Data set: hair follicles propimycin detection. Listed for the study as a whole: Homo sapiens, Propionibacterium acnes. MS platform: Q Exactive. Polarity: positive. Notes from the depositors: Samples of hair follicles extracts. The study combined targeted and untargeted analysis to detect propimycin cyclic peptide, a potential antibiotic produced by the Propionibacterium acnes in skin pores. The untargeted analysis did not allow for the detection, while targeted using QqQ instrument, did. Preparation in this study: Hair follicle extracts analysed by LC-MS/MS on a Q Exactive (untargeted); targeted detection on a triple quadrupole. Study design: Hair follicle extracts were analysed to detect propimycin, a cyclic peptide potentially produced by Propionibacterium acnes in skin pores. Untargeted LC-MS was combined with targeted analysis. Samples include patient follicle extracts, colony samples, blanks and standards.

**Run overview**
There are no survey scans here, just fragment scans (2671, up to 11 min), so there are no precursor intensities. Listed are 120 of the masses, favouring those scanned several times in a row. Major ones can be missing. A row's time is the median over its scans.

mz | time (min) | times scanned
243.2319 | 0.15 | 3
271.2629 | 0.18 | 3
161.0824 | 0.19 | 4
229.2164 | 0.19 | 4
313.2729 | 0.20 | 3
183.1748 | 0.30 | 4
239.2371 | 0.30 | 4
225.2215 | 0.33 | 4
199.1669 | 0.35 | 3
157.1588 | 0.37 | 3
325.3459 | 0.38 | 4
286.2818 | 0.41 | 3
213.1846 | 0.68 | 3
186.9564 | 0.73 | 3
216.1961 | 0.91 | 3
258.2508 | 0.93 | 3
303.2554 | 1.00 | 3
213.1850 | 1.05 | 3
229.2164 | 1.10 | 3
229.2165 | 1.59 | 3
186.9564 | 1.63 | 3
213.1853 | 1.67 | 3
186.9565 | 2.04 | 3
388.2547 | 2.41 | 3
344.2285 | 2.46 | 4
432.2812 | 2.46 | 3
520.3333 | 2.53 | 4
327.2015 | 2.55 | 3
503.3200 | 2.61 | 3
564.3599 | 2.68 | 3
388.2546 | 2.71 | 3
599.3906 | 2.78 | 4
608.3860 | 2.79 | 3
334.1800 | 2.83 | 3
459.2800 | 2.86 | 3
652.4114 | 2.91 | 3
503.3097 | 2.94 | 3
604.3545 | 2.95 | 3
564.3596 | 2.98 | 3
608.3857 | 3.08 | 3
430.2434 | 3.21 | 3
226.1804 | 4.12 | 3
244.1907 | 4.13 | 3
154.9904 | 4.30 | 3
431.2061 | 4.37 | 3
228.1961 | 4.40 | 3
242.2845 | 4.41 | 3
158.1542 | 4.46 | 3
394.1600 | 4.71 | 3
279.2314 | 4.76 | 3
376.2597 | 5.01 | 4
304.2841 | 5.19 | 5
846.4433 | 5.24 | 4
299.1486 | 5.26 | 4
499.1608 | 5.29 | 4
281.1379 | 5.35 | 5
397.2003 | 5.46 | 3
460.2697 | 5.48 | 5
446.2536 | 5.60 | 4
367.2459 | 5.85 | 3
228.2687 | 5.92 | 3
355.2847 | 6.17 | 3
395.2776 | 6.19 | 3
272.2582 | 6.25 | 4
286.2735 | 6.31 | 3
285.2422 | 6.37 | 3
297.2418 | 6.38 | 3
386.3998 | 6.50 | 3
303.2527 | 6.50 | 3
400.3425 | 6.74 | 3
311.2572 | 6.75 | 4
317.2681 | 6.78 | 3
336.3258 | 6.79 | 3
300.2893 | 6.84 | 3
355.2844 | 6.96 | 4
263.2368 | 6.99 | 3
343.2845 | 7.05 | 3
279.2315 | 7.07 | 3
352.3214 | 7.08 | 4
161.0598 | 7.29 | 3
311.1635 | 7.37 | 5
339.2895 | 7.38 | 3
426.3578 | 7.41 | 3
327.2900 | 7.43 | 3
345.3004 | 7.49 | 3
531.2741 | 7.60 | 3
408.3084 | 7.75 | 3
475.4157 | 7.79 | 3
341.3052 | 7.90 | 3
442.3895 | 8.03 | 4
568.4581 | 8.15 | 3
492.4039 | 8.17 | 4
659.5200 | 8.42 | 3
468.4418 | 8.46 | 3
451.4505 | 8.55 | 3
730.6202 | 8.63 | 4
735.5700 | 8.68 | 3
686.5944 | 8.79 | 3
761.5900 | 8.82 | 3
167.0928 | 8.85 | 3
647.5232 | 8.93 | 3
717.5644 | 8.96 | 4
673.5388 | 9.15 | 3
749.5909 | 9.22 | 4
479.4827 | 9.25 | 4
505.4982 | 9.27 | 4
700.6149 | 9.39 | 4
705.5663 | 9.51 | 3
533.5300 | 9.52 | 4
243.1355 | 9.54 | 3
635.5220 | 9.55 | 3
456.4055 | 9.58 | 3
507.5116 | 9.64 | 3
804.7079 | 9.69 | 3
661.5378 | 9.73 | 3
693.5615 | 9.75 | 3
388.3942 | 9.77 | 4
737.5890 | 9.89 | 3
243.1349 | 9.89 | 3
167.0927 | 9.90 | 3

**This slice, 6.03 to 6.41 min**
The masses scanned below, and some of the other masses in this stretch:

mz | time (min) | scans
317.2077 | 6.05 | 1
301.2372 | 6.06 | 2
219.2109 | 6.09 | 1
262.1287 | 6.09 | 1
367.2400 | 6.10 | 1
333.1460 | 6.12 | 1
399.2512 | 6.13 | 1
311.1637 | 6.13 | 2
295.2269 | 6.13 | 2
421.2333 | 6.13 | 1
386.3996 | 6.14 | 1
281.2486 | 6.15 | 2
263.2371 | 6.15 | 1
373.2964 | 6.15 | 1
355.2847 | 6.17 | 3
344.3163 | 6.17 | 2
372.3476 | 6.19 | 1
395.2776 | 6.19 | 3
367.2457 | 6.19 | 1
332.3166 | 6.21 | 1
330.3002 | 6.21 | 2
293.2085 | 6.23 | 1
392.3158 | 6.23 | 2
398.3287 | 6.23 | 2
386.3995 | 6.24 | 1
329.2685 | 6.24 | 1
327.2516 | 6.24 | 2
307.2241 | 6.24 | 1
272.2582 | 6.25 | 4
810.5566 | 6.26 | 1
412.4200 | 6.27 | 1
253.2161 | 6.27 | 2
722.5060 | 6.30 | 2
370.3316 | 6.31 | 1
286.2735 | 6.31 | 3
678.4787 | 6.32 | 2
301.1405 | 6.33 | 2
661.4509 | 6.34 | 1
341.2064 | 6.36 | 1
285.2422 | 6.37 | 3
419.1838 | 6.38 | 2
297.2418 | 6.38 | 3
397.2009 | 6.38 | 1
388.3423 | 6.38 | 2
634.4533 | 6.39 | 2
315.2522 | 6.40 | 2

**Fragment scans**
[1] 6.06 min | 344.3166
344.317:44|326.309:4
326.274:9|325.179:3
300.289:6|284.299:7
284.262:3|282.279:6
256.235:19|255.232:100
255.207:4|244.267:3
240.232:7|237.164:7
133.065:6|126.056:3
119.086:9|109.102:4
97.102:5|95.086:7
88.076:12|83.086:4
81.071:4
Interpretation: Composition C20H42NO3+; not identified further. Estimated probability 0.90.
Annotated peaks: m/z 344.317 C20H42NO3+ (precursor); m/z 300.289 C18H38NO2+ (loss of C2H4O); m/z 282.279 C18H36NO+ (loss of C2H6O2); m/z 255.232 C16H31O2+ (loss of C4H11NO); m/z 240.232 C15H30NO+ (loss of C5H12O2); m/z 119.086 C9H11+; m/z 109.102 C8H13+; m/z 97.102 C7H13+; m/z 95.086 C7H11+; m/z 88.076 C4H10NO+; m/z 83.086 C6H11+

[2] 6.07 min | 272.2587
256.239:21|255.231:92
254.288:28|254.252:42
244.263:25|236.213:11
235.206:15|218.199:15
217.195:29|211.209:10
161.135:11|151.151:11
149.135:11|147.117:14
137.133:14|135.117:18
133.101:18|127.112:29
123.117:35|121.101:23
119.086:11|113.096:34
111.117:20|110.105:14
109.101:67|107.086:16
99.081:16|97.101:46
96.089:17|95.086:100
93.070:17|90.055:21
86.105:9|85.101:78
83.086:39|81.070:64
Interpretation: Composition C16H34NO2+; not identified further. Estimated probability 1.00.
Annotated peaks: m/z 255.231 C16H31O2+ (loss of NH3); m/z 244.263 C15H34NO+ (loss of CO); m/z 147.117 C11H15+; m/z 137.133 C10H17+; m/z 133.101 C10H13+; m/z 127.112 C8H15O+ (loss of C8H19NO); m/z 119.086 C9H11+; m/z 113.096 C7H13O+ (loss of C9H21NO); m/z 111.117 C8H15+ (loss of C8H19NO2); m/z 109.101 C8H13+; m/z 107.086 C8H11+; m/z 99.081 C6H11O+ (loss of C10H23NO); m/z 97.101 C7H13+ (loss of C9H21NO2); m/z 95.086 C7H11+; m/z 93.070 C7H9+; m/z 90.055 C3H8NO2+ (loss of C13H26); m/z 85.101 C6H13+ (loss of C10H21NO2); m/z 83.086 C6H11+ (loss of C10H23NO2); m/z 81.070 C6H9+

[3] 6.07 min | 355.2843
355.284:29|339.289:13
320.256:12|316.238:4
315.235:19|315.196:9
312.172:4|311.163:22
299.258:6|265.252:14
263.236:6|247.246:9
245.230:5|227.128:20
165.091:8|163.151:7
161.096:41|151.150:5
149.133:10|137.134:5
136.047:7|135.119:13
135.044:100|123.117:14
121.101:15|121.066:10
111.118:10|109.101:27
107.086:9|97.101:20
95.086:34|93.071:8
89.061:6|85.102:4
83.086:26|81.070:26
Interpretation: C21H39O4+; most likely C21H38O4 as [M+H]+. No structure assigned. Estimated probability 0.82.
Annotated peaks: m/z 355.284 C21H39O4+ (precursor); m/z 299.258 C18H35O3+ (loss of C3H4O); m/z 265.252 C18H33O+ (loss of C3H6O3); m/z 263.236 C18H31O+ (loss of C3H8O3); m/z 227.128 C12H19O4+ (loss of C9H20); m/z 165.091 C10H13O2+; m/z 161.096 C11H13O+; m/z 149.133 C11H17+; m/z 135.044 C8H7O2+; m/z 109.101 C8H13+; m/z 107.086 C8H11+; m/z 97.101 C7H13+; m/z 95.086 C7H11+; m/z 93.071 C7H9+; m/z 85.102 C6H13+; m/z 83.086 C6H11+; m/z 81.070 C6H9+

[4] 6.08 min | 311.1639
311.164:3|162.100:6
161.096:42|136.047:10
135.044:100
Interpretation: [M+H]+ of C20H22O3: Avobenzone, COc1ccc(C(=O)CC(=O)c2ccc(C(C)(C)C)cc2)cc1, or an isomer much like it. Estimated probability 0.94. Likely class: Linear 1,3-diarylpropanoids.
Structure candidates for C20H22O3 [M+H]+, most likely first: Avobenzone, COc1ccc(C(=O)CC(=O)c2ccc(C(C)(C)C)cc2)cc1: 0.48; something else: 0.52
Annotated peaks: m/z 311.164 C20H23O3+ (precursor); m/z 161.096 C11H13O+ (loss of C9H10O2); m/z 135.044 C8H7O2+ (loss of C12H16O)

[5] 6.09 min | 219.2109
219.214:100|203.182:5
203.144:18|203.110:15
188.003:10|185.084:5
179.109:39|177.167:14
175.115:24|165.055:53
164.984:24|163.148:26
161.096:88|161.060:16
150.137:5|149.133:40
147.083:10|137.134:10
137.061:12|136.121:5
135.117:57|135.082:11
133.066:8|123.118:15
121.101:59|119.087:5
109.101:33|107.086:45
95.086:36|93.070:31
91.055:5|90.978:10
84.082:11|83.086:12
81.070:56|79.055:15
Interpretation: Neutral losses: C4H8 to 163.148. Low-mass fragments fit 163.148 C12H19+, 149.133 C11H17+, 109.101 C8H13+, 107.086 C8H11+, 95.086 C7H11+, 93.070 C7H9+, 91.055 C7H7+, 83.086 C6H11+, 81.070 C6H9+, 79.055 C6H7+. No formula scored well. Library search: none.

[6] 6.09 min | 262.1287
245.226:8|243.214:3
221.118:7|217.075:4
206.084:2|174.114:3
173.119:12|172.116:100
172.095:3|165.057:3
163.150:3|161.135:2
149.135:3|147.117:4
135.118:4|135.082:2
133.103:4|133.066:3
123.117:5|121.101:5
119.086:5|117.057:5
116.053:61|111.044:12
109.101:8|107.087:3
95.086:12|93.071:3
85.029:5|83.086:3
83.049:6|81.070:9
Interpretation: Low-mass fragments fit 95.086 C7H11+, 81.070 C6H9+. No formula scored well. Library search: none.

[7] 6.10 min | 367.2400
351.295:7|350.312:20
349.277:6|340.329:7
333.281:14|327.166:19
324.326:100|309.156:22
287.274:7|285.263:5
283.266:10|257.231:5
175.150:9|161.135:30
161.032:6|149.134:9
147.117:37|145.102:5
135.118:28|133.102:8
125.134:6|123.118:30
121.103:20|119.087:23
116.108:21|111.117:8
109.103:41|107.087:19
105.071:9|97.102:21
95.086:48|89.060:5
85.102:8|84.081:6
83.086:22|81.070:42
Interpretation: Low-mass fragments fit 147.117 C11H15+, 111.117 C8H15+, 105.071 C8H9+, 97.102 C7H13+, 95.086 C7H11+, 89.060 C4H9O2+, 85.102 C6H13+, 84.081 C5H10N+, 83.086 C6H11+, 81.070 C6H9+. No formula scored well. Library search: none.

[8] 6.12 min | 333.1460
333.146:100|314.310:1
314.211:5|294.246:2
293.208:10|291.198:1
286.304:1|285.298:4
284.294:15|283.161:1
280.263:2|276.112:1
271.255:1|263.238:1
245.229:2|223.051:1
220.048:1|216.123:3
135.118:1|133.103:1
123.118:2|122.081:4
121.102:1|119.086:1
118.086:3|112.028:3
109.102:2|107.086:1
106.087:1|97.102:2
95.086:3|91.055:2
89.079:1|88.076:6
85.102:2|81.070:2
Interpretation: Elutes with scan 4, and the two masses fit one molecule, C20H22O3, as [M+H]+ there and [M+Na]+ here. So this ion is probably C20H22NaO3+.

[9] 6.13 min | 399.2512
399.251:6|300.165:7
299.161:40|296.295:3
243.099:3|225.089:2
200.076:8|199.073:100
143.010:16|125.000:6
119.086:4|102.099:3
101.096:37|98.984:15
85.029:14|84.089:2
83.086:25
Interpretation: Comes out with scan 3, and together they fit one molecule, C21H38O4, as [M+H]+ there and [M+2Na-H]+ here. Without that clue: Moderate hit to Tri(butoxyethyl)phosphate, CCCCOCCOP(=O)(OCCOCCCC)OCCOCCCC; C18H39O7P as [M+H]+. The formula is firmer than the structure. (Organic phosphoric acids and derivatives).
Annotated peaks: m/z 399.251 C18H40O7P+ (precursor); m/z 299.161 C12H28O6P+ (loss of C6H12O); m/z 243.099 C8H20O6P+ (loss of C10H20O); m/z 225.089 C8H18O5P+ (loss of C10H22O2); m/z 199.073 C6H16O5P+; m/z 143.010 C2H8O5P+; m/z 125.000 C2H6O4P+; m/z 101.096 C6H13O+; m/z 98.984 H4O4P+; m/z 83.086 C6H11+

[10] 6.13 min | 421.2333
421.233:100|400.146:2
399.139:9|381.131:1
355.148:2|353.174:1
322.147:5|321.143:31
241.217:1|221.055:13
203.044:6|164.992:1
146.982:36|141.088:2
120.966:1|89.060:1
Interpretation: Elutes with scan 9, and the two masses fit one molecule, C18H39O7P, as [M+H]+ there and [M+Na]+ here. That would make the ion C18H39NaO7P+.
Structure candidates for C18H39O7P [M+Na]+, most likely first: Tri(butoxyethyl)phosphate, CCCCOCCOP(=O)(OCCOCCCC)OCCOCCCC: 0.17; something else: 0.83
Annotated peaks: m/z 421.233 C18H39NaO7P+ (precursor); m/z 321.143 C12H27NaO6P+ (loss of C6H12O); m/z 221.055 C6H15NaO5P+; m/z 203.044 C6H13NaO4P+; m/z 146.982 C2H5NaO4P+; m/z 141.088 C6H14NaO2+

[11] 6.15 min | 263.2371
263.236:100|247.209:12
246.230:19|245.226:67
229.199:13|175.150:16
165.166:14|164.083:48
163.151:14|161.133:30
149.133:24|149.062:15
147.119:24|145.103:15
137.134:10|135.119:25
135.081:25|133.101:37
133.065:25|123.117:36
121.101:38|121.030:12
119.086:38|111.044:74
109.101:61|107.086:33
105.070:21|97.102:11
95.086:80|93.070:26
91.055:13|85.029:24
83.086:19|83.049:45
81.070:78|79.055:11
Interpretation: C18H31O+; most likely C18H32O2 as [M+H-H2O]+. No structure assigned. Estimated probability 0.86.
Annotated peaks: m/z 263.236 C18H31O+ (precursor); m/z 245.226 C18H29+ (loss of H2O); m/z 161.133 C12H17+ (loss of C6H14O); m/z 149.133 C11H17+ (loss of C7H14O); m/z 135.081 C9H11O+ (loss of C9H20); m/z 133.101 C10H13+ (loss of C8H18O); m/z 119.086 C9H11+ (loss of C9H20O); m/z 109.101 C8H13+ (loss of C10H18O); m/z 107.086 C8H11+ (loss of C10H20O); m/z 105.070 C8H9+ (loss of C10H22O); m/z 97.102 C7H13+ (loss of C11H18O); m/z 95.086 C7H11+ (loss of C11H20O); m/z 93.070 C7H9+ (loss of C11H22O); m/z 91.055 C7H7+ (loss of C11H24O); m/z 83.086 C6H11+ (loss of C12H20O); m/z 83.049 C5H7O+ (loss of C13H24); m/z 81.070 C6H9+ (loss of C12H22O); m/z 79.055 C6H7+ (loss of C12H24O)

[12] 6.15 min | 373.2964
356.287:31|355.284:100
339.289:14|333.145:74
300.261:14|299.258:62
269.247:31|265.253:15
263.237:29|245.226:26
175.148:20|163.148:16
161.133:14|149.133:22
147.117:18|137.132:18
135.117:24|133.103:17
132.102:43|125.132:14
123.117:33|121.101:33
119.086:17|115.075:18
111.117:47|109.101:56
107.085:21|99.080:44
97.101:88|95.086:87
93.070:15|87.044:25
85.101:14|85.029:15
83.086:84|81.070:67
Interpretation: C21H41O5+; most likely C21H40O5 as [M+H]+. No structure assigned. Estimated probability 0.96.
Annotated peaks: m/z 355.284 C21H39O4+ (loss of H2O); m/z 299.258 C18H35O3+ (loss of C3H6O2); m/z 269.247 C17H33O2+ (loss of C4H8O3); m/z 265.253 C18H33O+ (loss of C3H8O4); m/z 263.237 C18H31O+; m/z 245.226 C18H29+; m/z 175.148 C13H19+; m/z 163.148 C12H19+; m/z 161.133 C12H17+; m/z 149.133 C11H17+; m/z 147.117 C11H15+; m/z 137.132 C10H17+; m/z 125.132 C9H17+; m/z 119.086 C9H11+; m/z 115.075 C6H11O2+; m/z 111.117 C8H15+; m/z 109.101 C8H13+; m/z 107.085 C8H11+; m/z 99.080 C6H11O+; m/z 97.101 C7H13+; m/z 95.086 C7H11+; m/z 93.070 C7H9+; m/z 87.044 C4H7O2+; m/z 85.101 C6H13+; m/z 85.029 C4H5O2+; m/z 83.086 C6H11+; m/z 81.070 C6H9+

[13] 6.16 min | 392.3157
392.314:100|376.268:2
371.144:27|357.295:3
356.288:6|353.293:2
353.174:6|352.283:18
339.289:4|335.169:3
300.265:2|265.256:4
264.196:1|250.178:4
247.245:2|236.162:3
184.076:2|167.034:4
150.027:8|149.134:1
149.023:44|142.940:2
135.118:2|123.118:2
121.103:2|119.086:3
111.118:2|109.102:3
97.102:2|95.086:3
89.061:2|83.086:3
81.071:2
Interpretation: Low-mass fragments fit 119.086 C9H11+, 109.102 C8H13+, 95.086 C7H11+, 83.086 C6H11+, 81.071 C6H9+. No formula scored well. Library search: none.

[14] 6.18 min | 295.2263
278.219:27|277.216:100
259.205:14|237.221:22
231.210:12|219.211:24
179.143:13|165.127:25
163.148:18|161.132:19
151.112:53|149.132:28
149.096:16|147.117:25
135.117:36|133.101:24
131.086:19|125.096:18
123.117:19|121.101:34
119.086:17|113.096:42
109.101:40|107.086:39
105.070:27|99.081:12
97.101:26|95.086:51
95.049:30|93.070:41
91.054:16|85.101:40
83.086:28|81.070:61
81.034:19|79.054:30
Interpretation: C18H31O3+; most likely C18H30O3 as [M+H]+. No structure assigned. Estimated probability 0.78.
Annotated peaks: m/z 277.216 C18H29O2+ (loss of H2O); m/z 259.205 C18H27O+ (loss of 2 H2O); m/z 237.221 C16H29O+ (loss of C2H2O2); m/z 231.210 C17H27+ (loss of CH2O2 + H2O); m/z 219.211 C16H27+ (loss of C2H4O3); m/z 179.143 C12H19O+ (loss of C6H12O2); m/z 165.127 C11H17O+ (loss of C7H14O2); m/z 163.148 C12H19+ (loss of C6H12O3); m/z 161.132 C12H17+ (loss of C6H14O3); m/z 151.112 C10H15O+ (loss of C8H16O2); m/z 149.132 C11H17+ (loss of C7H14O3); m/z 149.096 C10H13O+ (loss of C8H18O2); m/z 147.117 C11H15+ (loss of C7H16O3); m/z 133.101 C10H13+ (loss of C8H18O3); m/z 131.086 C10H11+; m/z 125.096 C8H13O+ (loss of C10H18O2); m/z 119.086 C9H11+ (loss of C9H20O3); m/z 113.096 C7H13O+ (loss of C11H18O2); m/z 109.101 C8H13+ (loss of C10H18O3); m/z 107.086 C8H11+ (loss of C10H20O3); m/z 105.070 C8H9+ (loss of C10H22O3); m/z 99.081 C6H11O+ (loss of C12H20O2); m/z 97.101 C7H13+ (loss of C11H18O3); m/z 95.086 C7H11+; m/z 95.049 C6H7O+; m/z 93.070 C7H9+; m/z 91.054 C7H7+; m/z 85.101 C6H13+; m/z 83.086 C6H11+; m/z 81.070 C6H9+; m/z 81.034 C5H5O+; m/z 79.054 C6H7+

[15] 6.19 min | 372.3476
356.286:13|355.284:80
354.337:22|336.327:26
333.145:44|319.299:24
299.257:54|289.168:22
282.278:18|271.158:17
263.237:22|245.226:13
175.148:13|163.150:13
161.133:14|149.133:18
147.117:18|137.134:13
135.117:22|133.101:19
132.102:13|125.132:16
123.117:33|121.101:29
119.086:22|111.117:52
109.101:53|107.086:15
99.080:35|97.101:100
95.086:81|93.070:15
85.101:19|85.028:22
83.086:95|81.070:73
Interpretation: Composition C22H46NO3+; not identified further. Estimated probability 1.00.
Annotated peaks: m/z 354.337 C22H44NO2+ (loss of H2O); m/z 336.327 C22H42NO+ (loss of 2 H2O); m/z 319.299 C22H39O+ (loss of 2 H2O + NH3); m/z 299.257 C18H35O3+ (loss of C4H11N); m/z 282.278 C18H36NO+ (loss of C4H10O2); m/z 175.148 C13H19+; m/z 161.133 C12H17+; m/z 149.133 C11H17+; m/z 147.117 C11H15+; m/z 133.101 C10H13+; m/z 132.102 C6H14NO2+; m/z 125.132 C9H17+; m/z 119.086 C9H11+; m/z 111.117 C8H15+; m/z 109.101 C8H13+; m/z 107.086 C8H11+; m/z 99.080 C6H11O+; m/z 97.101 C7H13+; m/z 95.086 C7H11+; m/z 93.070 C7H9+; m/z 85.101 C6H13+; m/z 85.028 C4H5O2+; m/z 83.086 C6H11+; m/z 81.070 C6H9+

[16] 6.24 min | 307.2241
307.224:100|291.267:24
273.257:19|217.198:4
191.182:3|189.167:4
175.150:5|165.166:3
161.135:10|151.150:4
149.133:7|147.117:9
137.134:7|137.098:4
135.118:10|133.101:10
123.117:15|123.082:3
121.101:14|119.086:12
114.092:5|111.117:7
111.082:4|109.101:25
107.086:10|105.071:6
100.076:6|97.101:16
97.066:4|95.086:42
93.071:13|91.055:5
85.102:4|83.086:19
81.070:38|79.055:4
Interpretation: Composition C17H32NaO3+; not identified further. Another ion of the same compound would help confirm this. Estimated probability 0.98.
Annotated peaks: m/z 307.224 C17H32NaO3+ (precursor); m/z 149.133 C11H17+; m/z 147.117 C11H15+; m/z 133.101 C10H13+; m/z 119.086 C9H11+; m/z 111.117 C8H15+ (loss of C9H17NaO3); m/z 109.101 C8H13+ (loss of C9H19NaO3); m/z 107.086 C8H11+; m/z 97.101 C7H13+; m/z 97.066 C6H9O+; m/z 95.086 C7H11+; m/z 93.071 C7H9+; m/z 91.055 C7H7+; m/z 85.102 C6H13+; m/z 83.086 C6H11+; m/z 81.070 C6H9+; m/z 79.055 C6H7+

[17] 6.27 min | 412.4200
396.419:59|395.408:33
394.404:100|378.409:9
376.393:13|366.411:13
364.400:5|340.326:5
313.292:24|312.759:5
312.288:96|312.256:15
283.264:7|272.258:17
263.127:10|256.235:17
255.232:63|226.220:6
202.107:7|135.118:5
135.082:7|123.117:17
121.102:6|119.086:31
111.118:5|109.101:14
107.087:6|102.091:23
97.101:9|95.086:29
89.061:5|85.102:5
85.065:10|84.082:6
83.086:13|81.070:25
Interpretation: Low-mass fragments fit 119.086 C9H11+, 111.118 C8H15+, 109.101 C8H13+, 107.087 C8H11+, 97.101 C7H13+, 95.086 C7H11+, 85.102 C6H13+, 84.082 C5H10N+, 83.086 C6H11+, 81.070 C6H9+. No formula scored well. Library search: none.

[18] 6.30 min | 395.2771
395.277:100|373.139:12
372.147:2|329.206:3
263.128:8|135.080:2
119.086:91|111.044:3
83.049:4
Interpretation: Elutes with scan 12, and together they fit one molecule, C21H40O5, as [M+H]+ there and [M+Na]+ here. A weak lead: MG 18:1;O, C21H40O5, [M+Na]+. Another ion of the same compound would help confirm this. Estimated probability 0.64.
Annotated peaks: m/z 395.277 C21H40NaO5+ (precursor); m/z 119.086 C9H11+; m/z 83.049 C5H7O+

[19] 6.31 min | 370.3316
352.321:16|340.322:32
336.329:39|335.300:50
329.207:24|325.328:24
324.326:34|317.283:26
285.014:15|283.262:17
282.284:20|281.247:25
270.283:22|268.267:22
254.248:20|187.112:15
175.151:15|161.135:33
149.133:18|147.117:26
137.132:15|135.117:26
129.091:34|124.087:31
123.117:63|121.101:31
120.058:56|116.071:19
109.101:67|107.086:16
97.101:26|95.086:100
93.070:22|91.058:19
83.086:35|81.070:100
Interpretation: C22H44NO3+; most likely C22H43NO3 as [M+H]+. No structure assigned. Estimated probability 0.82.
Annotated peaks: m/z 352.321 C22H42NO2+ (loss of H2O); m/z 340.322 C21H42NO2+ (loss of CH2O); m/z 324.326 C21H42NO+ (loss of CH2O2); m/z 317.283 C22H37O+ (loss of 2 H2O + NH3); m/z 283.262 C18H35O2+ (loss of C4H9NO); m/z 281.247 C18H33O2+ (loss of C4H11NO); m/z 254.248 C16H32NO+ (loss of C6H12O2); m/z 149.133 C11H17+; m/z 147.117 C11H15+; m/z 137.132 C10H17+; m/z 129.091 C7H13O2+; m/z 120.058 C8H8O+•; m/z 116.071 C5H10NO2+; m/z 109.101 C8H13+; m/z 107.086 C8H11+; m/z 97.101 C7H13+; m/z 95.086 C7H11+; m/z 93.070 C7H9+; m/z 83.086 C6H11+; m/z 81.070 C6H9+

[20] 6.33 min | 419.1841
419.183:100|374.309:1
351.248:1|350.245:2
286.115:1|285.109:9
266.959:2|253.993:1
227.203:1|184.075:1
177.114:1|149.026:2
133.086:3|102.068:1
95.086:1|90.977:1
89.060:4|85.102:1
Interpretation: Low-mass fragments fit 95.086 C7H11+, 89.060 C4H9O2+, 85.102 C6H13+. Commonly read as 89.060 (polyethylene glycol unit), though other structures fit. No formula scored well. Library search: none.

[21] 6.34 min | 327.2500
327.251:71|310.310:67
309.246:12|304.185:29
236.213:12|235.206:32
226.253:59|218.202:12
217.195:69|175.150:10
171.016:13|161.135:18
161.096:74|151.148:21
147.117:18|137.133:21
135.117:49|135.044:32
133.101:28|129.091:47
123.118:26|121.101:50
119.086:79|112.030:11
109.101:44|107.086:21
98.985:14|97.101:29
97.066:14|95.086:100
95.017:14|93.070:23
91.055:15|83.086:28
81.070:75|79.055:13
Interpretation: Low-mass fragments fit 119.086 C9H11+, 109.101 C8H13+, 107.086 C8H11+, 97.101 C7H13+, 97.066 C6H9O+, 95.086 C7H11+, 93.070 C7H9+, 91.055 C7H7+, 83.086 C6H11+, 81.070 C6H9+, 79.055 C6H7+. Commonly read as 91.055 (benzyl or tropylium), though other structures fit. No formula scored well. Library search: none. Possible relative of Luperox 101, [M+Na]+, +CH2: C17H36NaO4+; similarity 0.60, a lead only.

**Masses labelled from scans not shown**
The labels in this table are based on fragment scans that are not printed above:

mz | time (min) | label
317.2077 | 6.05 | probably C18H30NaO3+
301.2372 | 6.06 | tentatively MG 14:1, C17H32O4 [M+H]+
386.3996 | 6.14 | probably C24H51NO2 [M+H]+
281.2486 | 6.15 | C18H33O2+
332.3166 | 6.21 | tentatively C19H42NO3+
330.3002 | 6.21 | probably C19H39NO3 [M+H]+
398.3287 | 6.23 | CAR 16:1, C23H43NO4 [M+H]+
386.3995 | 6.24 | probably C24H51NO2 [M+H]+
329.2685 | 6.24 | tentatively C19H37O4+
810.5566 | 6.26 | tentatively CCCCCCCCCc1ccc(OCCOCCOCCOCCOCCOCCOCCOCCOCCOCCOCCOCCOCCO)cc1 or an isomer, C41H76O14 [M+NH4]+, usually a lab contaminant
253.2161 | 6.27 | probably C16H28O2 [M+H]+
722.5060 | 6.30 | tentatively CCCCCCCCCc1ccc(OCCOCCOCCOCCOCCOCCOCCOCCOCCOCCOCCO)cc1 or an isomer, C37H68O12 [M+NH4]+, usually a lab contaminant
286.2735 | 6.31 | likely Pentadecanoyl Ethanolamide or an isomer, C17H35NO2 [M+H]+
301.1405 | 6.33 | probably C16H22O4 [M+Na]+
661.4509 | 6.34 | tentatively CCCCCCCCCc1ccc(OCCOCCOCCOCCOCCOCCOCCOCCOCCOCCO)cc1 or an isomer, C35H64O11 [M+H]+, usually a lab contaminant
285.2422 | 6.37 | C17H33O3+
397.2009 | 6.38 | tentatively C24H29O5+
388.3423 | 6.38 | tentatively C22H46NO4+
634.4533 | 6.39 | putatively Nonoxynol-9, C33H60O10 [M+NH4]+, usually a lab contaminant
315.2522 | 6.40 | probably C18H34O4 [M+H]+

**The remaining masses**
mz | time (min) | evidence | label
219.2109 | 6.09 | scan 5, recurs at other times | unknown (perhaps background, or a peak's tail)
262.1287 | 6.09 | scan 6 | unknown
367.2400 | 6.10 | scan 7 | unknown
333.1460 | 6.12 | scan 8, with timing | probably [M+Na]+ of the molecule that gives 311.1637 (Avobenzone or an isomer)
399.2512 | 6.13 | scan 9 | tentatively Tri(butoxyethyl)phosphate or an isomer, C18H39O7P [M+H]+, usually a lab contaminant
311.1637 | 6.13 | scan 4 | Avobenzone or an isomer, C20H22O3 [M+H]+
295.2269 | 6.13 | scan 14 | probably C18H30O3 [M+H]+
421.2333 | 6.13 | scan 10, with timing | probably [M+Na]+ of the molecule that gives 399.2512 (tentatively Tri(butoxyethyl)phosphate or an isomer), usually a lab contaminant
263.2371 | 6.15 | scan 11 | probably C18H32O2 [M+H-H2O]+
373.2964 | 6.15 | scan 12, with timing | probably [M+H]+ of the molecule that gives 395.2776 (tentatively MG 18:1;O)
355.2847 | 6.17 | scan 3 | probably C21H38O4 [M+H]+
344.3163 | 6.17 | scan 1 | C20H42NO3+
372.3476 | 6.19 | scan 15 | C22H46NO3+
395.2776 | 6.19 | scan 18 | tentatively MG 18:1;O, C21H40O5 [M+Na]+
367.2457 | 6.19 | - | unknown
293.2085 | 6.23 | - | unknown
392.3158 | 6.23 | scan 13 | unknown
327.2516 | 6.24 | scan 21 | unknown
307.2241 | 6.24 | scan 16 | probably C17H32NaO3+
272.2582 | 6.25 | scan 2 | C16H34NO2+
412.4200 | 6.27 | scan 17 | unknown
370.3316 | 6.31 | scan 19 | probably C22H43NO3 [M+H]+
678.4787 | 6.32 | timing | probably [M+NH4]+ of the molecule that gives 661.4509 (C35H64O11), usually a lab contaminant
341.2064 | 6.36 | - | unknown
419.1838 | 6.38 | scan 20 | unknown
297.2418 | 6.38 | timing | probably [M+H-H2O]+ of the molecule that gives 315.2522 (C18H34O4)

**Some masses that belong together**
- At 6.13 min, 2 masses probably come from one molecule, tentatively Tri(butoxyethyl)phosphate or an isomer (C18H39O7P), usually a lab contaminant: 399.2512 [M+H]+ and 421.2333 [M+Na]+.
- At 6.13 min, 2 masses probably come from one molecule, Avobenzone or an isomer (C20H22O3): 311.1637 [M+H]+ and 333.1460 [M+Na]+.
- At 6.19 min, 2 masses probably come from one molecule, tentatively MG 18:1;O (C21H40O5): 395.2776 [M+Na]+ and 373.2964 [M+H]+.
- At 6.34 min, 2 masses probably come from one molecule, tentatively CCCCCCCCCc1ccc(OCCOCCOCCOCCOCCOCCOCCOCCOCCOCCO)cc1 or an isomer (C35H64O11), usually a lab contaminant: 661.4509 [M+H]+ and 678.4787 [M+NH4]+.
- At 6.40 min, 2 masses probably come from one molecule, C18H34O4: 315.2522 [M+H]+ and 297.2418 [M+H-H2O]+.